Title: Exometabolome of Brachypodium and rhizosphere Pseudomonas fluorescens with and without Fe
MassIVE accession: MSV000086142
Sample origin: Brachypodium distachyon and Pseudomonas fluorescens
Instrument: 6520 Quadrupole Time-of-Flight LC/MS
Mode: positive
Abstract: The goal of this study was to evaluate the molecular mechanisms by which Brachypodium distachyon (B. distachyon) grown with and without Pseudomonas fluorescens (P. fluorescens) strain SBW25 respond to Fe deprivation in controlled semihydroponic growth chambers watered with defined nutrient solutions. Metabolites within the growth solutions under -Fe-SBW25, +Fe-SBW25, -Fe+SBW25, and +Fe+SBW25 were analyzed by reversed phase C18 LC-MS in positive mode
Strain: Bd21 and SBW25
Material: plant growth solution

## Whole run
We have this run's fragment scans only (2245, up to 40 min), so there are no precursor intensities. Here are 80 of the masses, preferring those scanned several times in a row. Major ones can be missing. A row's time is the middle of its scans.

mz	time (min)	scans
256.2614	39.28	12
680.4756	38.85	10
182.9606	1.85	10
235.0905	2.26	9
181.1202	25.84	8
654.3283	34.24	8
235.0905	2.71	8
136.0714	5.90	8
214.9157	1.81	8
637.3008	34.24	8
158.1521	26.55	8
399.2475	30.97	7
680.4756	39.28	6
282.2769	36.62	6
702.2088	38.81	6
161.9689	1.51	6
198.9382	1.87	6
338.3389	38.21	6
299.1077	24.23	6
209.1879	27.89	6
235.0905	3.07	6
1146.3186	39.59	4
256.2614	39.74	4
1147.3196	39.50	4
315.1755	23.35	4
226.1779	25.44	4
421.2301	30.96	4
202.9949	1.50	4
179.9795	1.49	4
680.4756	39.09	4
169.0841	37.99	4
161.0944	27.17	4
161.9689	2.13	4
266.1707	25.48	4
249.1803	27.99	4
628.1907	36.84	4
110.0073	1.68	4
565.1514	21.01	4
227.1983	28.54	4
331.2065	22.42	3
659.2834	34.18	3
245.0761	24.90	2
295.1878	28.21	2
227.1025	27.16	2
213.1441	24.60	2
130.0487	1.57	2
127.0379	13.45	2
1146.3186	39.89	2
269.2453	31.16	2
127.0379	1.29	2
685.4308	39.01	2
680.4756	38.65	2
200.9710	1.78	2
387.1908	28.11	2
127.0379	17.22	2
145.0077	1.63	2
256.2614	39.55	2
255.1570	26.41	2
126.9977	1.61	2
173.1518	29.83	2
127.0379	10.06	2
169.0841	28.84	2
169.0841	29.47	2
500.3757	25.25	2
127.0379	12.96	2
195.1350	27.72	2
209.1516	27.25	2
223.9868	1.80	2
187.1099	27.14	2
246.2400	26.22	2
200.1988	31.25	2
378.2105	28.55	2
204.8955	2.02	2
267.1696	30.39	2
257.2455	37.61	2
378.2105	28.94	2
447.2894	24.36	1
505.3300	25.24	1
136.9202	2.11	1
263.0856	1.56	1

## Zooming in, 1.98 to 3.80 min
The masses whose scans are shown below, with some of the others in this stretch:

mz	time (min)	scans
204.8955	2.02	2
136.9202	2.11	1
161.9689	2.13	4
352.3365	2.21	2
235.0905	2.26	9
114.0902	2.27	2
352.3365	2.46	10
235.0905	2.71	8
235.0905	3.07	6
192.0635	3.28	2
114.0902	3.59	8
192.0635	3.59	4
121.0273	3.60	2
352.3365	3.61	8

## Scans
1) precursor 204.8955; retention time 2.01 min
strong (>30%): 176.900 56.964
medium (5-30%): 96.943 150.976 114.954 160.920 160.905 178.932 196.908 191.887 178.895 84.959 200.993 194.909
Neutral losses: CO to 176.900, CO2 to 160.905. No formula scored well. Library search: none.

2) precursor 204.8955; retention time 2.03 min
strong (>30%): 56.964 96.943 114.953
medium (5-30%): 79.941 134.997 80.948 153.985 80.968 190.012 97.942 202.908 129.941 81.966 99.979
No formula scored well. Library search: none.

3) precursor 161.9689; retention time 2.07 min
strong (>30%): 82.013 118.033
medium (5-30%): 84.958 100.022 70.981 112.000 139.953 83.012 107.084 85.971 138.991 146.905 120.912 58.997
Neutral losses: SO3 to 82.013. Fragments with one fitting formula: 83.012 C4H3O2+. No formula scored well. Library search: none.

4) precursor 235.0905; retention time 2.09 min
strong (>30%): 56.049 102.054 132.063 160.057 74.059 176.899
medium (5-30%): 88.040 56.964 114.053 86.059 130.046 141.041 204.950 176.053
Ion C8H15N2O6+, likely [M+H]+ of C8H14N2O6; structure open. Class: Carboxylic acids and derivatives.
Chance of each structure for C8H14N2O6 [M+H]+: Ethylenediaminetriacetic acid, O=C(O)CNCCN(CC(=O)O)CC(=O)O (0.38); not listed (0.62)
Annotated peaks: 56.049 C3H6N+; 74.059 C3H8NO+; 86.059 C4H8NO+; 88.040 C3H6NO2+; 102.054 C4H8NO2+; 114.053 C5H8NO2+; 141.041 C6H7NO3+•; 176.053 C6H10NO5+ (C2H5NO lost)

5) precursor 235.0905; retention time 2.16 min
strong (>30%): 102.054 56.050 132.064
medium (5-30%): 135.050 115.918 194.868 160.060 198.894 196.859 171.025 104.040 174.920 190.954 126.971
Ion C8H15N2O6+, likely [M+H]+ of C8H14N2O6; structure open.

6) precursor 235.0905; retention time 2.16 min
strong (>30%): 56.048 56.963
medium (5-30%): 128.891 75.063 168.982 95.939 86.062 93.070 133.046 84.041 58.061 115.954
The ion is C8H15N2O6+. This scan alone may not settle the call.

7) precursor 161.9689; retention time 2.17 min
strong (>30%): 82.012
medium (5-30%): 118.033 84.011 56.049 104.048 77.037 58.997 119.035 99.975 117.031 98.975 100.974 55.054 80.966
Neutral losses: SO3 to 82.012. No formula scored well. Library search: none.

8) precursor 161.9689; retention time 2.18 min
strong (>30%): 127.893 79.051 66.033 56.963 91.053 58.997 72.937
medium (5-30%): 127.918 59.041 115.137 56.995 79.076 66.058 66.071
No formula scored well. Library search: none.

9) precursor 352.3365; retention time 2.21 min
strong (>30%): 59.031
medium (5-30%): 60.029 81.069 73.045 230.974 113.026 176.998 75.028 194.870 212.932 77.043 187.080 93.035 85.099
Fragments with one fitting formula: 81.069 C6H9+. No formula scored well. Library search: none.

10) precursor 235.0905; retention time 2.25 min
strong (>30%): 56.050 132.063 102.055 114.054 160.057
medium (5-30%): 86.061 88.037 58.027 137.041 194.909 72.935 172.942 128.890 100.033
The ion is C8H15N2O6+. This scan alone may not settle the call.

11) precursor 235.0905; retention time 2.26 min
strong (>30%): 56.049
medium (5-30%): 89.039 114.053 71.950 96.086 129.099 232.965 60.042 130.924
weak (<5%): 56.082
Tentatively Ethylenediaminetriacetic acid, O=C(O)CNCCN(CC(=O)O)CC(=O)O (C8H14N2O6, [M+H]+).
Chance of each structure for C8H14N2O6 [M+H]+: Ethylenediaminetriacetic acid, O=C(O)CNCCN(CC(=O)O)CC(=O)O (0.50); not listed (0.50)
Annotated peaks: 56.049 C3H6N+

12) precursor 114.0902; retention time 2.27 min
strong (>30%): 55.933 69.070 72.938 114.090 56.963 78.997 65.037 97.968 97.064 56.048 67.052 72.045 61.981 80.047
Ion C6H12NO+, likely [M+H]+ of C6H11NO; structure open. Some main peaks are unassigned, so the spectrum may be mixed.

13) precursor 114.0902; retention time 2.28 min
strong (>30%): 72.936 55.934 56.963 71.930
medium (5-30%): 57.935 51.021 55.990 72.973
Reads as inorganic or metal-containing ion.

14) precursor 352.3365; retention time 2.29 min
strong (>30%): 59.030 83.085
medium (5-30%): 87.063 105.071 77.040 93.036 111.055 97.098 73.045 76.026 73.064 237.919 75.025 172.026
Fragments with one fitting formula: 111.055 C5H7N2O+, 83.085 C6H11+. No formula scored well. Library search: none.

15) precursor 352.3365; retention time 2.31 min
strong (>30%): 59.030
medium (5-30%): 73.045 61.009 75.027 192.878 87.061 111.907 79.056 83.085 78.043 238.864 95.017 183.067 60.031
Fragments with one fitting formula: 83.085 C6H11+. No formula scored well. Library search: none.

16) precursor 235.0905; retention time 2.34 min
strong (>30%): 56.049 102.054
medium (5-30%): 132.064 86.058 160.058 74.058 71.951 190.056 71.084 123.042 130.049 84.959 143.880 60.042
Likely Ethylenediaminetriacetic acid, O=C(O)CNCCN(CC(=O)O)CC(=O)O (C8H14N2O6, [M+H]+).
Chance of each structure for C8H14N2O6 [M+H]+: Ethylenediaminetriacetic acid, O=C(O)CNCCN(CC(=O)O)CC(=O)O (0.79); not listed (0.21)
Annotated peaks: 56.049 C3H6N+; 71.084 C5H11+; 74.058 C3H8NO+; 102.054 C4H8NO2+ (piece *CCNCC(=O)O); 130.049 C5H8NO3+; 132.064 C5H10NO3+

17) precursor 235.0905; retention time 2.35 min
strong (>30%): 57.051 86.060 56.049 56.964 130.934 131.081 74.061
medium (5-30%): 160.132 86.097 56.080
Ion formula probably C8H15N2O6+.

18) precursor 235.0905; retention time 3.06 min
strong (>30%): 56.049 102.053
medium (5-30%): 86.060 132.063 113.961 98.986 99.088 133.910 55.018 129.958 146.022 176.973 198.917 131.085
Ion C8H15N2O6+, likely [M+H]+ of C8H14N2O6; structure open. Class: Carboxylic acids and derivatives.
Chance of each structure for C8H14N2O6 [M+H]+: Ethylenediaminetriacetic acid, O=C(O)CNCCN(CC(=O)O)CC(=O)O (0.38); O=C(O)CNC(=O)CN(CCO)CC(=O)O (in silico) (0.03); not listed (0.59)
Annotated peaks: 55.018 C3H3O+; 56.049 C3H6N+; 86.060 C4H8NO+; 102.053 C4H8NO2+

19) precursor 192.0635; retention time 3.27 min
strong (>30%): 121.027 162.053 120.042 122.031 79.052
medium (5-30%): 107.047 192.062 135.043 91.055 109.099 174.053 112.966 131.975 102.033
Ion C10H10NO3+, likely [M+H]+ of C10H9NO3; structure open. Some main peaks are unassigned, so the spectrum may be mixed.

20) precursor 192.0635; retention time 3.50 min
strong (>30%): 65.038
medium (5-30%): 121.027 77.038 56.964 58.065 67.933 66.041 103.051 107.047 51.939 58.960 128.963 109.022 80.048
Ion C10H10NO3+, likely [M+H]+ of C10H9NO3; structure open.
Annotated peaks: 65.038 C5H5+; 77.038 C6H5+; 80.048 C5H6N+; 121.027 C7H5O2+ (C3H5NO lost)

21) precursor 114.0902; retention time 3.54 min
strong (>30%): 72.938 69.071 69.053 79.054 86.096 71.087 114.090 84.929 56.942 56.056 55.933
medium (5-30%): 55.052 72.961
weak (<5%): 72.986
Ion C6H12NO+, likely [M+H]+ of C6H11NO; structure open. Some main peaks are unassigned, so the spectrum may be mixed.

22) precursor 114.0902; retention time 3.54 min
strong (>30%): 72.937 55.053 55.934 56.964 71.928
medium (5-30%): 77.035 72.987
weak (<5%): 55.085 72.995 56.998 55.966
The ion is C6H12NO+. This scan alone may not settle the call. Some main peaks are unassigned, so the spectrum may be mixed.

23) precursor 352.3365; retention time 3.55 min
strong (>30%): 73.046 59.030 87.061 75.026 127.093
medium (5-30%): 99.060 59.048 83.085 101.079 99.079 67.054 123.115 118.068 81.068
Fragments with one fitting formula: 83.085 C6H11+, 67.054 C5H7+, 59.048 C3H7O+. No formula scored well. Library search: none.

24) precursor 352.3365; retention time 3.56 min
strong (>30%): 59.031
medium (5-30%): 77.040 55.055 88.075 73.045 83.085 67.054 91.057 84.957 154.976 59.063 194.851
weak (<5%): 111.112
Fragments with one fitting formula: 88.075 C4H10NO+, 83.085 C6H11+, 67.054 C5H7+, 55.055 C4H7+. No formula scored well. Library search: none.

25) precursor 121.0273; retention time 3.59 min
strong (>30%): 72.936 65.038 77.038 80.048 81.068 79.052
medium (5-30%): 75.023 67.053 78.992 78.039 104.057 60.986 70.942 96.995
Ion C7H5O2+, likely [M+H]+ of C7H4O2; structure open. Some main peaks are unassigned, so the spectrum may be mixed.

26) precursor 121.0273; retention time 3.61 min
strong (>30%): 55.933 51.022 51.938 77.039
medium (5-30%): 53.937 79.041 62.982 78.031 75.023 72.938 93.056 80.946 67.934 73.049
Ion formula probably C7H5O2+. Some main peaks are unassigned, so the spectrum may be mixed.

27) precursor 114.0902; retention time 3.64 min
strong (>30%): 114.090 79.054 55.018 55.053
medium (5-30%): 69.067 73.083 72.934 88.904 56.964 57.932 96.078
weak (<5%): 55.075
The ion is C6H12NO+.
Annotated peaks: 55.018 C3H3O+ (C3H9N lost); 55.053 C4H7+ (C2H5NO lost); 79.054 C6H7+ (H2O + NH3 lost); 114.090 precursor

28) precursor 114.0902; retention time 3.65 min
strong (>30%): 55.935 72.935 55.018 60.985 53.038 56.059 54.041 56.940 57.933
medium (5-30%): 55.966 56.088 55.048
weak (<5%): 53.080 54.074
The ion is C6H12NO+. Some main peaks are unassigned, so the spectrum may be mixed.

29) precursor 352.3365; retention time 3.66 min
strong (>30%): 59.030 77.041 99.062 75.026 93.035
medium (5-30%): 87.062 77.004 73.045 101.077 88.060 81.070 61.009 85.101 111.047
Fragments with one fitting formula: 85.101 C6H13+, 81.070 C6H9+. No formula scored well. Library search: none.

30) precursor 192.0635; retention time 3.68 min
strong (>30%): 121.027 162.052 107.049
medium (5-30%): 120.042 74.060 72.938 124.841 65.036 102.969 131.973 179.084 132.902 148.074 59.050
Ion formula probably C10H10NO3+.

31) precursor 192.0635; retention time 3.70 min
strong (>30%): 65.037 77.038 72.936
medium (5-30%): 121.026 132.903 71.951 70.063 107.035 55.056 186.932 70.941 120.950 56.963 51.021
Ion formula probably C10H10NO3+. This scan alone may not settle the call.

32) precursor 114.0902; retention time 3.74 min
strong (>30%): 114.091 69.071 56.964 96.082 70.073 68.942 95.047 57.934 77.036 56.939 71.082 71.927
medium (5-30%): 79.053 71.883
The ion is C6H12NO+. Some main peaks are unassigned, so the spectrum may be mixed.

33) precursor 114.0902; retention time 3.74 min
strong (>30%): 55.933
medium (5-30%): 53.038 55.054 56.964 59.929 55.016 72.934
Ion formula probably C6H12NO+. This scan alone may not settle the call. Some main peaks are unassigned, so the spectrum may be mixed.

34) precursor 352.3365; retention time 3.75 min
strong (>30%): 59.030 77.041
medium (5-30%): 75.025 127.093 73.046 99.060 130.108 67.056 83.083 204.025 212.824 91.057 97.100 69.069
Fragments with one fitting formula: 97.100 C7H13+, 69.069 C5H9+. No formula scored well. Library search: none.

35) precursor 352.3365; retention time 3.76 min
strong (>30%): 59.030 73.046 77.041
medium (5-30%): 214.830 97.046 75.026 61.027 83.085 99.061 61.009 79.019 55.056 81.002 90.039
Fragments with one fitting formula: 83.085 C6H11+. No formula scored well. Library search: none.

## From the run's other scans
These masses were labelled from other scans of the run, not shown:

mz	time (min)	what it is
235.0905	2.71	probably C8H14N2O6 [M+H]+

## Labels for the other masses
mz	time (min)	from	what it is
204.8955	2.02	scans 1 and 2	unknown
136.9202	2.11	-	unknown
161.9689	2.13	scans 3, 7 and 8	unknown
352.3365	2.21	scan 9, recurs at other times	unknown (perhaps background, or a peak's tail)
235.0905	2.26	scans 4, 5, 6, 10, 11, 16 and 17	likely Ethylenediaminetriacetic acid, C8H14N2O6 [M+H]+
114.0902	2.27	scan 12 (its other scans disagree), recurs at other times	probably C6H11NO [M+H]+ (the spectrum may be mixed) (perhaps background, or a peak's tail)
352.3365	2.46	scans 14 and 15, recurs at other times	unknown (perhaps background, or a peak's tail)
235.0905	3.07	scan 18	probably C8H14N2O6 [M+H]+
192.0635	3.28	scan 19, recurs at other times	probably C10H9NO3 [M+H]+ (the spectrum may be mixed) (perhaps background, or a peak's tail)
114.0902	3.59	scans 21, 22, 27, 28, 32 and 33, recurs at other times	probably C6H11NO [M+H]+ (the spectrum may be mixed) (perhaps background, or a peak's tail)
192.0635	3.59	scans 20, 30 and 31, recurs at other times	probably C10H9NO3 [M+H]+ (perhaps background, or a peak's tail)
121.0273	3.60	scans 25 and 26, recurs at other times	probably C7H4O2 [M+H]+ (the spectrum may be mixed) (perhaps background, or a peak's tail)
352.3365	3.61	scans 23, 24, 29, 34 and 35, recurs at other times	unknown (perhaps background, or a peak's tail)